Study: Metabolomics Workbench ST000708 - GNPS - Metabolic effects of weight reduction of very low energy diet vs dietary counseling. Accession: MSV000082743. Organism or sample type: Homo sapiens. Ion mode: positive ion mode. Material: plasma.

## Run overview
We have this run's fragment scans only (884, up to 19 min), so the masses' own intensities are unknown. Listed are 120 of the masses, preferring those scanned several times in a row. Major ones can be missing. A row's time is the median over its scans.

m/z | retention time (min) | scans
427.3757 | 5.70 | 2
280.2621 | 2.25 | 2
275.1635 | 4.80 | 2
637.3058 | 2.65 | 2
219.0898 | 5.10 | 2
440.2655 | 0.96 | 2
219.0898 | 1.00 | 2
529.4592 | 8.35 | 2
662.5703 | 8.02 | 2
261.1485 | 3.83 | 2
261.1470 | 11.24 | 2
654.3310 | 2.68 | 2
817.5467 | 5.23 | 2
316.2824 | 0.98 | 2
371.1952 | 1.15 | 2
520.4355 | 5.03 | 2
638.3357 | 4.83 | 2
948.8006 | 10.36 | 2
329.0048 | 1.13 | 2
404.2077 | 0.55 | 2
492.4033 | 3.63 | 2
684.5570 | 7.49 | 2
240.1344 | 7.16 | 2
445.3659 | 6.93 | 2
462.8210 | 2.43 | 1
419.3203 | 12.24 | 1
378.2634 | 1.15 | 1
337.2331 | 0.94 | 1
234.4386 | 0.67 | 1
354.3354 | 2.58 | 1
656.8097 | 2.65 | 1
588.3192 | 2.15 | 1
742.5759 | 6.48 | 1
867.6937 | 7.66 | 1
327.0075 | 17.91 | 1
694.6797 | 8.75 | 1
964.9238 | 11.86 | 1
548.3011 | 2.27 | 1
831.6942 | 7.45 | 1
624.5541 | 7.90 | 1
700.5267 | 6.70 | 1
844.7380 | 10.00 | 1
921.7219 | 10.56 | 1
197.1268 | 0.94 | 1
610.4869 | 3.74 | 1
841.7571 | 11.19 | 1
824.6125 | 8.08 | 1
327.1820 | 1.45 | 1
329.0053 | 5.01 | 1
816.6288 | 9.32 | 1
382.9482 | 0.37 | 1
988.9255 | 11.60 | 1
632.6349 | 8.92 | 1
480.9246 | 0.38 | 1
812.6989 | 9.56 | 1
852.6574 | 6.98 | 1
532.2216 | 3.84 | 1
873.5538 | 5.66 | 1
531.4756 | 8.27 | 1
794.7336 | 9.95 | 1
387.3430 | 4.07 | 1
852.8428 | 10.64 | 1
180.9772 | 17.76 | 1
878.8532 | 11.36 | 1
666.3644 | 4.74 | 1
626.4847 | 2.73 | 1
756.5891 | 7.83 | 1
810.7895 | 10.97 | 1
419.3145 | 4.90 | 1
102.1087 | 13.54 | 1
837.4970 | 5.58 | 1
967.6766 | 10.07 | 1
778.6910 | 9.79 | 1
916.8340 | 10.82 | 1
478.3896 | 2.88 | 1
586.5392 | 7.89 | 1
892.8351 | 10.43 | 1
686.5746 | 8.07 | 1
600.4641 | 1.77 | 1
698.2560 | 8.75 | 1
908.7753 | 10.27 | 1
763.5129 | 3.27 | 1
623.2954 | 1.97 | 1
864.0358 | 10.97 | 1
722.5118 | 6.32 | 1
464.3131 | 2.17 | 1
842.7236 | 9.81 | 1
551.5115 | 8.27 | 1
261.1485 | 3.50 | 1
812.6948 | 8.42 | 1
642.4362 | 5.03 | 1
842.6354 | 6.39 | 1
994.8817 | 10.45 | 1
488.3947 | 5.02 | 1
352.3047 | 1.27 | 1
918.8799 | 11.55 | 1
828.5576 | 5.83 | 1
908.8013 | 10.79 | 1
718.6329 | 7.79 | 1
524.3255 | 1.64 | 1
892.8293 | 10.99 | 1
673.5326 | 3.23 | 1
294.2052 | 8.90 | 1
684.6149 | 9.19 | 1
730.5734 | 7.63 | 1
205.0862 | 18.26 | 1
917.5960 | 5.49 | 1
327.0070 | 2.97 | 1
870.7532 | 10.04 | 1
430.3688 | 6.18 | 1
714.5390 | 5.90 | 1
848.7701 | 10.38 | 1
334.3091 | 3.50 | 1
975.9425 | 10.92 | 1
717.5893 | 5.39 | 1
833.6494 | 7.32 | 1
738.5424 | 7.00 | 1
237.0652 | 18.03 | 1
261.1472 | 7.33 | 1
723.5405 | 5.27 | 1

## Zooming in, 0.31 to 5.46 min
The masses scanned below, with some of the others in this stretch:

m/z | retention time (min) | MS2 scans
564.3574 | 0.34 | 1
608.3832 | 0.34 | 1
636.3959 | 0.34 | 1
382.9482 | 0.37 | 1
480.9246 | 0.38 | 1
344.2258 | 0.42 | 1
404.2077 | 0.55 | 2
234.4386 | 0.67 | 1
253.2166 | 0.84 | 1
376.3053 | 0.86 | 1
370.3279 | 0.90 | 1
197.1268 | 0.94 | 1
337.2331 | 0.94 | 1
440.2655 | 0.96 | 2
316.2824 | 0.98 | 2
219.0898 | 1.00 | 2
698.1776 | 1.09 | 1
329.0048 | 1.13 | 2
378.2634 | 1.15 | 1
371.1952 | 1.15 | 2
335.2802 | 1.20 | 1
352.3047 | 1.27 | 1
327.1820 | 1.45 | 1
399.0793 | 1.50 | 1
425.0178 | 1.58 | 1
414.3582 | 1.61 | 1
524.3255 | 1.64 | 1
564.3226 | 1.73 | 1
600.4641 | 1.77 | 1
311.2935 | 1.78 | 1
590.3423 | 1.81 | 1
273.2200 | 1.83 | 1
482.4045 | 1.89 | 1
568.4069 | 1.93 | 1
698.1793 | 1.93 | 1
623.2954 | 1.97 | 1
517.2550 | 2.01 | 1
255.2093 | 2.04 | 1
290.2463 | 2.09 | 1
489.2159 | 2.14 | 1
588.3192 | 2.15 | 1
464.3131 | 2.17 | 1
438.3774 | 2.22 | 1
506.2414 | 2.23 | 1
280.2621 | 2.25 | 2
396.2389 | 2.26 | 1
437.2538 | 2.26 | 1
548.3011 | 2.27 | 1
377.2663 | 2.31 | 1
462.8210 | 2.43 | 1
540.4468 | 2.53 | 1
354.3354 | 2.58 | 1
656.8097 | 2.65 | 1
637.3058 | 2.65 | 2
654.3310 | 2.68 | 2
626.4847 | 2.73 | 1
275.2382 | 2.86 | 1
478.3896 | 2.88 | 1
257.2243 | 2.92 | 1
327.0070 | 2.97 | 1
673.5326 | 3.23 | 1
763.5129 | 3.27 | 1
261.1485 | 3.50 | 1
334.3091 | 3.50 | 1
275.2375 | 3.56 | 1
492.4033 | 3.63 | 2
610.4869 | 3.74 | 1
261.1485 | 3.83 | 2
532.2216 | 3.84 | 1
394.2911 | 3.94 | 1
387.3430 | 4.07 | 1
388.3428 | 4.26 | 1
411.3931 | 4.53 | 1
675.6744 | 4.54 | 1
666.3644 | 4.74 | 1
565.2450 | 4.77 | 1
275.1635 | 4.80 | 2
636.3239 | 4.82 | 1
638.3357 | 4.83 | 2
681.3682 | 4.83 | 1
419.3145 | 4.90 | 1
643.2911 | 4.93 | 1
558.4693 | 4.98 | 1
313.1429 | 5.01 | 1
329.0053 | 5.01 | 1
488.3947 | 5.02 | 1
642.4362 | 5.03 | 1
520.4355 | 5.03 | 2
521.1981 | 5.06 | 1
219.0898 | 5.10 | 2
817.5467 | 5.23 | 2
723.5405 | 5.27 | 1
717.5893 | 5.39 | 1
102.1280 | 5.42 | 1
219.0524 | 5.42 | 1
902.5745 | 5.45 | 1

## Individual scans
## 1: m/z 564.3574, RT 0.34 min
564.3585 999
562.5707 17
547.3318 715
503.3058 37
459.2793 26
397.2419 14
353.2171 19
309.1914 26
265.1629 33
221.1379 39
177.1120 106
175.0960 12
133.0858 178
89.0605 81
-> [M+NH4]+ of C24H50O13, probably dodecaethylene glycol, OCCOCCOCCOCCOCCOCCOCCOCCOCCOCCOCCOCCO. Estimated probability 0.80. Likely class: Organooxygen compounds.
Structure candidates for C24H50O13 [M+NH4]+, most likely first: dodecaethylene glycol, OCCOCCOCCOCCOCCOCCOCCOCCOCCOCCOCCOCCO: 0.80; other: 0.20
Peak assignments: 89.0605: C4H9O2+; 133.0858: C6H13O3+; 177.1120: C8H17O4+; 221.1379: C10H21O5+; 503.3058: C22H47O12+ (loss of C2H7NO); 547.3318: C24H51O13+ (loss of NH3); 564.3585: C24H54NO13+ (precursor)

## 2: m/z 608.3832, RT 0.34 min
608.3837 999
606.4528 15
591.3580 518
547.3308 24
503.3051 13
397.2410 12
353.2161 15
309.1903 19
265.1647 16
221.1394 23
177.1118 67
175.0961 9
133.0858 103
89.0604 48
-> Tentatively HO-PEG13-OH, OCCOCCOCCOCCOCCOCCOCCOCCOCCOCCOCCOCCOCCO (C26H54O14, [M+NH4]+). Estimated probability 0.69. Likely class: Organooxygen compounds.
Structure candidates for C26H54O14 [M+NH4]+, most likely first: HO-PEG13-OH, OCCOCCOCCOCCOCCOCCOCCOCCOCCOCCOCCOCCOCCO: 0.69; other: 0.31
Peak assignments: 89.0604: C4H9O2+; 133.0858: C6H13O3+; 177.1118: C8H17O4+; 221.1394: C10H21O5+; 547.3308: C24H51O13+ (loss of C2H7NO); 591.3580: C26H55O14+ (loss of NH3); 608.3837: C26H58NO14+ (precursor)

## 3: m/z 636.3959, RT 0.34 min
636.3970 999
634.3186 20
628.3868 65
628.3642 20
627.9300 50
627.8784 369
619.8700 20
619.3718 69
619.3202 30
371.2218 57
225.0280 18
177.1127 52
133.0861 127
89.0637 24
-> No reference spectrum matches. No formula scored well. Losses from the precursor: NH3 to 619.3718. Low-mass fragments fit 133.0861 C6H13O3+.

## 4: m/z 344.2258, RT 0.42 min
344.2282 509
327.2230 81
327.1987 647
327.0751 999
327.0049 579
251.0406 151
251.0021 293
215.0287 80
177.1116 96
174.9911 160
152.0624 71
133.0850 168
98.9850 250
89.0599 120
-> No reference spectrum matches. No formula scored well. Losses from the precursor: NH3 to 327.1987. Low-mass fragments fit 89.0599 C4H9O2+.

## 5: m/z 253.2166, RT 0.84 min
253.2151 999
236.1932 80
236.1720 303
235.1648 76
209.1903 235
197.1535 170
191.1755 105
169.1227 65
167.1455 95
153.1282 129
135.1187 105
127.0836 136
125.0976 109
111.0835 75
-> Best ion formula, uncertain: C16H29O2+.

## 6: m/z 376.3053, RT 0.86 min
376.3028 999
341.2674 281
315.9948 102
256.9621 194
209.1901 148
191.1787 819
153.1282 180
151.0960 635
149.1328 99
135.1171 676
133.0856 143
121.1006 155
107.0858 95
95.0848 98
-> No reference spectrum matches. Formula candidates: C20H42NO5+ 0.88. Top candidate: [M+NH4]+ of C20H38O5. If C20H42NO5+: peaks explained: 341.2674 C20H37O4+, 191.1787 C14H23+, 153.1282 C10H17O+, 151.0960 C6H15O4+, 149.1328 C11H17+, 135.1171 C10H15+, 121.1006 C9H13+, 107.0858 C8H11+, 95.0848 C7H11+. Losses from the precursor: H2O + NH3 to 341.2674.

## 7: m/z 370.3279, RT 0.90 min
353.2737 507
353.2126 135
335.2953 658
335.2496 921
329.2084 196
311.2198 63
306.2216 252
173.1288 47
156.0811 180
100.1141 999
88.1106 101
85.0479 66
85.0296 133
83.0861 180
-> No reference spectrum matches. No formula scored well. Low-mass fragments fit 156.0811 C11H10N+, 83.0861 C6H11+.

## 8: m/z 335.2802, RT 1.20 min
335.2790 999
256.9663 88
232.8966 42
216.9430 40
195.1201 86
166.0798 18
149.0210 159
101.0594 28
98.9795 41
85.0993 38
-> Best ion formula, uncertain: C18H39O5+. A better scan would help confirm this.

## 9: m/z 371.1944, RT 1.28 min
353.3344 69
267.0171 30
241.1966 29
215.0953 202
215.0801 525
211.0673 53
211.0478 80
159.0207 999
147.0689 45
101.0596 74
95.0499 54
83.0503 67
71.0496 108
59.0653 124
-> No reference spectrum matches. No formula scored well. Low-mass fragments fit 95.0499 C6H7O+, 71.0496 C4H7O+.

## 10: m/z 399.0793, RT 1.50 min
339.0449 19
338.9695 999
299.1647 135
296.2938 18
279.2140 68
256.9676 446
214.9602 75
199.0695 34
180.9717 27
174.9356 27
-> Likely inorganic or metal-containing ion. Estimated probability 0.80.

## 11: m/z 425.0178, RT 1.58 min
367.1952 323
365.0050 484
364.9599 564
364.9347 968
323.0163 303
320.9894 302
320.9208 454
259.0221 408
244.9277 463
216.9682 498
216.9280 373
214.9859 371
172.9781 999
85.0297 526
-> Likely inorganic or metal-containing ion. Estimated probability 0.65.

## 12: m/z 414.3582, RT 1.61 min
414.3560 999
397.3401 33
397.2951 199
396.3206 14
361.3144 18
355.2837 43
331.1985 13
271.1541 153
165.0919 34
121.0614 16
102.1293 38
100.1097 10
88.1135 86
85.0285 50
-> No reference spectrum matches. No formula scored well. Losses from the precursor: C3H9N to 355.2837. Low-mass fragments fit 165.0919 C10H13O2+, 85.0285 C4H5O2+.

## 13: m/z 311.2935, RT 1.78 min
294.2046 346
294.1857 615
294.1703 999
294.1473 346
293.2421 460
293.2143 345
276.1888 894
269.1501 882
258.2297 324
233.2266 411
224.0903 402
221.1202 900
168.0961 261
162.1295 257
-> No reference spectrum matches. No formula scored well.

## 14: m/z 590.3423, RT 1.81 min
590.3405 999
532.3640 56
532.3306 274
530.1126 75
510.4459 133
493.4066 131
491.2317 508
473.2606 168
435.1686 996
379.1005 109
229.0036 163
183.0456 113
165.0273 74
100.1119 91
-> Best ion formula, uncertain: C27H54NNaO9P+. This ion alone may not settle the call.

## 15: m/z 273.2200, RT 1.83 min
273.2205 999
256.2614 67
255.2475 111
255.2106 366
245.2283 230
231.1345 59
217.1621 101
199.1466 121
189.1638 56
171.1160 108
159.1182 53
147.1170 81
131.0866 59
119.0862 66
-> Best ion formula, uncertain: C19H29O+.

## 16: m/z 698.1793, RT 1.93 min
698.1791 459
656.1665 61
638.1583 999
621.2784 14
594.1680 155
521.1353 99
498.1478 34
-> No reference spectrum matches. Formula candidates: C26H36NO21+ 0.11. Losses from the precursor: C2H4O2 to 638.1583.

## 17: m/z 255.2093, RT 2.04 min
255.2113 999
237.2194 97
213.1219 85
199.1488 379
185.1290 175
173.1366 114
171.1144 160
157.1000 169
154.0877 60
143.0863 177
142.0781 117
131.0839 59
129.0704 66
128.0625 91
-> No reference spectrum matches. No formula scored well. Low-mass fragments fit 129.0704 C10H9+.

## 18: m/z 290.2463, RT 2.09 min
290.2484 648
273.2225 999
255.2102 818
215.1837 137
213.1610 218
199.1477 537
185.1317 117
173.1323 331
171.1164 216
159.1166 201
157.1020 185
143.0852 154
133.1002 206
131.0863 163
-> Best ion formula, uncertain: C19H32NO+. Estimated probability 0.80.
Peak assignments: 131.0863: C10H11+; 143.0852: C11H11+; 157.1020: C12H13+; 159.1166: C12H15+; 173.1323: C13H17+; 255.2102: C19H27+ (loss of H2O + NH3); 273.2225: C19H29O+ (loss of NH3); 290.2484: C19H32NO+ (precursor)

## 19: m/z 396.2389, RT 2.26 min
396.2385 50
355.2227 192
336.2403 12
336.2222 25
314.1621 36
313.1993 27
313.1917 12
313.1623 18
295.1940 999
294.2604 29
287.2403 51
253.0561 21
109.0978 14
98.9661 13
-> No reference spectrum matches. No formula scored well.

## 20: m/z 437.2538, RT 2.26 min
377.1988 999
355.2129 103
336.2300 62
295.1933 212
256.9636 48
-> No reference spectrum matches. Formula candidates: C25H33N4O3+ 0.23.

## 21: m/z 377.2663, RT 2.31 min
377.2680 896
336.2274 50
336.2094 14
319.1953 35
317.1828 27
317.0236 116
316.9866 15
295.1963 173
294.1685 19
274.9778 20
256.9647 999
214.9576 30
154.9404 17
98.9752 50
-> Ion formula C21H38NaO4+; adduct and structure open. This ion alone may not settle the call.

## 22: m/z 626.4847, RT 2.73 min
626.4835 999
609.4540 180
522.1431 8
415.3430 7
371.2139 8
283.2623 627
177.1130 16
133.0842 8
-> Likely CCCCCCCCCCCCCCCC(=O)OCCOCCOCCOCCOCCOCCOCCOCCO or a close isomer (C32H64O10, [M+NH4]+). Estimated probability 0.75. Likely class: Fatty Acyls.
Peak assignments: 283.2623: C18H35O2+; 609.4540: C32H65O10+ (loss of NH3); 626.4835: C32H68NO10+ (precursor)

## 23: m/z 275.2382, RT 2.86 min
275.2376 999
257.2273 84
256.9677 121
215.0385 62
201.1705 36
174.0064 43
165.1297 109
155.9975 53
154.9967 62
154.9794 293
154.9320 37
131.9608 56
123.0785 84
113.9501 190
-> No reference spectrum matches. No formula scored well. Losses from the precursor: H2O to 257.2273.

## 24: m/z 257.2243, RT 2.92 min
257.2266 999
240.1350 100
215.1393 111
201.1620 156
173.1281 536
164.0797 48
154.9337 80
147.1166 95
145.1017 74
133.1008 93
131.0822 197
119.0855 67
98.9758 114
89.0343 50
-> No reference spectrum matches. No formula scored well. Losses from the precursor: C4H8 to 201.1620. Low-mass fragments fit 147.1166 C11H15+, 133.1008 C10H13+, 119.0855 C9H11+.

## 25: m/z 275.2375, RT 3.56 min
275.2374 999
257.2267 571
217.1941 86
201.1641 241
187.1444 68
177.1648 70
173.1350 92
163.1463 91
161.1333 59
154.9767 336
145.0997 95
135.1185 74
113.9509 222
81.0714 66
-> Best ion formula, uncertain: C19H31O+.

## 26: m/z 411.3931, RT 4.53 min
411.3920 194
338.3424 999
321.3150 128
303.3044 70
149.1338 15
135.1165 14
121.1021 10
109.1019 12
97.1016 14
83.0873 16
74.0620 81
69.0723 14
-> Best ion formula, uncertain: C25H51N2O2+. Estimated probability 0.62.
Peak assignments: 303.3044: C22H39+; 321.3150: C22H41O+ (loss of C3H10N2O); 338.3424: C22H44NO+ (loss of C3H7NO); 411.3920: C25H51N2O2+ (precursor)

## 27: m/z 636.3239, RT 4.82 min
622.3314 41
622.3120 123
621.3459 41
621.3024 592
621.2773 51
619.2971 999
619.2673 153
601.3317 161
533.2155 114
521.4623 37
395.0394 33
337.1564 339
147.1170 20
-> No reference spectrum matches. Formula candidates: C36H44F2N3O5+ 0.27. Losses from the precursor: NH3 to 619.2971.

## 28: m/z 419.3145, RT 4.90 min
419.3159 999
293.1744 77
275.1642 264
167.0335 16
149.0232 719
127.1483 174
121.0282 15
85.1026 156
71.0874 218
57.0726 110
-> Likely Diisononyl phthalate, CC(C)CCCCCCOC(=O)c1ccccc1C(=O)OCCCCCCC(C)C or a close isomer (C26H42O4, [M+H]+). Estimated probability 0.88. Likely class: Benzene and substituted derivatives.
Structure candidates for C26H42O4 [M+H]+, most likely first: Diisononyl phthalate, CC(C)CCCCCCOC(=O)c1ccccc1C(=O)OCCCCCCC(C)C: 0.44; Bis(3,5,5-trimethylhexyl) phthalate, CC(CCOC(=O)c1ccccc1C(=O)OCCC(C)CC(C)(C)C)CC(C)(C)C: 0.08; other: 0.48
Peak assignments: 127.1483: C9H19+; 149.0232: C8H5O3+; 275.1642: C17H23O3+; 293.1744: C17H25O4+; 419.3159: C26H43O4+ (precursor)

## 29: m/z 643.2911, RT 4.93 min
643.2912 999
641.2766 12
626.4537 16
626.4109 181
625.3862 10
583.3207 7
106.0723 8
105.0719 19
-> Best ion formula, uncertain: C33H50NaO7P2+. This ion alone may not settle the call.

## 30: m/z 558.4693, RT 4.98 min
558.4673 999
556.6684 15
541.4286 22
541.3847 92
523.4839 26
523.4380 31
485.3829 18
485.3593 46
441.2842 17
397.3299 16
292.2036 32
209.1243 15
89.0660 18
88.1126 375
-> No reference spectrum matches. Formula candidates: C32H64NO6+ 0.11. Low-mass fragments fit 88.1126 C5H14N+.

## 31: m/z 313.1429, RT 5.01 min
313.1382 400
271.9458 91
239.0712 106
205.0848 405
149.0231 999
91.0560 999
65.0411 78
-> Ion formula C19H21O4+; adduct and structure open. Estimated probability 1.00.
Peak assignments: 149.0231: C8H5O3+; 205.0848: C12H13O3+; 239.0712: C15H11O3+ (loss of C4H10O)

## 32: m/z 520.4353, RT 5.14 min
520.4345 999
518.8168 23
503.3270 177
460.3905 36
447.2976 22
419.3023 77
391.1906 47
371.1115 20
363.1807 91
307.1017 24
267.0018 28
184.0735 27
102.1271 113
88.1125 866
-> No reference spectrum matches. Formula candidates: C32H58NO4+ 0.48. Low-mass fragments fit 102.1271 C6H16N+, 88.1125 C5H14N+.

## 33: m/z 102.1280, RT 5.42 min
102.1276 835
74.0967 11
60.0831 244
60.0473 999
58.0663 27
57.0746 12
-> Best ion formula, uncertain: C6H16N+.

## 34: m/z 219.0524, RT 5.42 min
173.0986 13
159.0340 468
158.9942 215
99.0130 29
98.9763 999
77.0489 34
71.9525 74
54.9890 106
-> Likely metal adduct ion. Estimated probability 0.60.

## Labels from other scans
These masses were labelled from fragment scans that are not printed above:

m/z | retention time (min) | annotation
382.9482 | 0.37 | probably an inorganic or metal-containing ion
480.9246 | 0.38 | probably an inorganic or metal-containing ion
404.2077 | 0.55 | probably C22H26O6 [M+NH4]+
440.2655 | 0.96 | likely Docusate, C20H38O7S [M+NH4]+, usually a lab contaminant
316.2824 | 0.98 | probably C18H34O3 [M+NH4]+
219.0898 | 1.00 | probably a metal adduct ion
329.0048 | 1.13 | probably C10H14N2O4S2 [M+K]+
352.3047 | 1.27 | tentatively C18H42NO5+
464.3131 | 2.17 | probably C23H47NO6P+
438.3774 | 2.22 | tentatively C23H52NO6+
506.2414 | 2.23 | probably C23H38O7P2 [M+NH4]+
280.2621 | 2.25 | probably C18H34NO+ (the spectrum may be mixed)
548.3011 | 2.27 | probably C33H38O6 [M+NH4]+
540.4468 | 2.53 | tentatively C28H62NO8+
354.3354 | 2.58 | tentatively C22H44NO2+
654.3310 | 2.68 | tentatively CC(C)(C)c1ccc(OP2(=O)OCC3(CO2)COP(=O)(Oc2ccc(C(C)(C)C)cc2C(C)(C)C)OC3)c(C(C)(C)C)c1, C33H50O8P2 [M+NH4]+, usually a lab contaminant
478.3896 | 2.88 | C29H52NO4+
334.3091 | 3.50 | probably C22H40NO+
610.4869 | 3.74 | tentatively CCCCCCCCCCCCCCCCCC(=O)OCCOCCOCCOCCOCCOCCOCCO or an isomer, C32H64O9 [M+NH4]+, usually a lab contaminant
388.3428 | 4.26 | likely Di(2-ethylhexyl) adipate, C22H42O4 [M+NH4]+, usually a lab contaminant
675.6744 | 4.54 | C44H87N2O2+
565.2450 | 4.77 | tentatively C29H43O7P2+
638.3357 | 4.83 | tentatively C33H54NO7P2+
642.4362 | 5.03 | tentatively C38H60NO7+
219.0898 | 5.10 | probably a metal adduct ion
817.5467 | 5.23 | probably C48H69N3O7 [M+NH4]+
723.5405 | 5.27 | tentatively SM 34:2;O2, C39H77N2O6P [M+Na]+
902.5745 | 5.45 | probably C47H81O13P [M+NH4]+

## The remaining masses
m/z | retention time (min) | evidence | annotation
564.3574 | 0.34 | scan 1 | likely dodecaethylene glycol, C24H50O13 [M+NH4]+, usually a lab contaminant
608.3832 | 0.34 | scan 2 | tentatively HO-PEG13-OH, C26H54O14 [M+NH4]+, usually a lab contaminant
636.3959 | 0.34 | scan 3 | unassigned
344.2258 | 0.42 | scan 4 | unassigned
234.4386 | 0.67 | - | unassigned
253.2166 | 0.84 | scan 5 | tentatively C16H29O2+
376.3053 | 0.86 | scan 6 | unassigned
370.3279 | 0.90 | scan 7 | unassigned
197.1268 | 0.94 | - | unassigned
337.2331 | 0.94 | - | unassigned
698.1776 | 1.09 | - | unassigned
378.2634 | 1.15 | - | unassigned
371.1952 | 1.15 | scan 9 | unassigned
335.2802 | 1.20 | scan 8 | tentatively C18H39O5+
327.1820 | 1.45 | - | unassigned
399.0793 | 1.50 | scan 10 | probably an inorganic or metal-containing ion
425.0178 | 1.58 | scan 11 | probably an inorganic or metal-containing ion
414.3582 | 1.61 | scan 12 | unassigned
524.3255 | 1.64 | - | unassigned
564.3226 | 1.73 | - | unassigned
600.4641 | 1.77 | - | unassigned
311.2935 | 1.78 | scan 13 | unassigned
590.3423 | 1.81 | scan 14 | tentatively C27H54NNaO9P+
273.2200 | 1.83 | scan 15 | tentatively C19H29O+
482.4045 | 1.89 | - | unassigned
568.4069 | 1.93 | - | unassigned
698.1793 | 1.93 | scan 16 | unassigned
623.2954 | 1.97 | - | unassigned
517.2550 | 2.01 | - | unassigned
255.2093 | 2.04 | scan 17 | unassigned
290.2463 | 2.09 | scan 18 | tentatively C19H32NO+
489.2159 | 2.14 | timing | probably [M+H]+ of the molecule that gives 506.2414 (C23H38O7P2)
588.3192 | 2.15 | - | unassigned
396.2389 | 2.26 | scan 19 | unassigned
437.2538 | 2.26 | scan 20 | unassigned
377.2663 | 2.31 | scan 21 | probably C21H38NaO4+
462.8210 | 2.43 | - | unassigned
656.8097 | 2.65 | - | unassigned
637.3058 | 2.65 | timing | probably [M+H]+ of the molecule that gives 654.3310 (C33H50O8P2), usually a lab contaminant
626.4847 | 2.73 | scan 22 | likely CCCCCCCCCCCCCCCC(=O)OCCOCCOCCOCCOCCOCCOCCOCCO or an isomer, C32H64O10 [M+NH4]+, usually a lab contaminant
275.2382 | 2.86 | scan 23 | unassigned
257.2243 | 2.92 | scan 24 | unassigned
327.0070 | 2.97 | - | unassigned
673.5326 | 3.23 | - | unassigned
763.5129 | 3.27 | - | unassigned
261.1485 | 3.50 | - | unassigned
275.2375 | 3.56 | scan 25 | tentatively C19H31O+
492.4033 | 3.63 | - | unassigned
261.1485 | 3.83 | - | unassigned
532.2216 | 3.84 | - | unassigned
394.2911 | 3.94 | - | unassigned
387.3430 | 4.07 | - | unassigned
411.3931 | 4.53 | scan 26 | tentatively C25H51N2O2+
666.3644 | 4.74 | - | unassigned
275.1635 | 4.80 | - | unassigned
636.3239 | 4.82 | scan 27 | unassigned
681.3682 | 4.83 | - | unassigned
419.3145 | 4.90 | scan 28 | likely Diisononyl phthalate or an isomer, C26H42O4 [M+H]+, usually a lab contaminant
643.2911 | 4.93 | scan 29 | tentatively C33H50NaO7P2+
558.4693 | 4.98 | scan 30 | unassigned
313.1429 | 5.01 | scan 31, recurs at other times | C19H21O4+ (perhaps background, or a peak's tail)
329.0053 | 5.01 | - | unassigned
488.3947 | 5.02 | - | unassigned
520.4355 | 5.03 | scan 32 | unassigned
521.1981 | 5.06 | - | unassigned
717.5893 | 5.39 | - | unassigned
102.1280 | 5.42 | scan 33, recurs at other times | tentatively C6H16N+ (perhaps background, or a peak's tail)
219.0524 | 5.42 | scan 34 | probably a metal adduct ion

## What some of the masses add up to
- At 2.23 min, 2 masses probably come from one molecule, C23H38O7P2: 506.2414 [M+NH4]+ and 489.2159 [M+H]+.
- At 2.68 min, 2 masses probably come from one molecule, tentatively CC(C)(C)c1ccc(OP2(=O)OCC3(CO2)COP(=O)(Oc2ccc(C(C)(C)C)cc2C(C)(C)C)OC3)c(C(C)(C)C)c1 (C33H50O8P2), usually a lab contaminant: 654.3310 [M+NH4]+ and 637.3058 [M+H]+.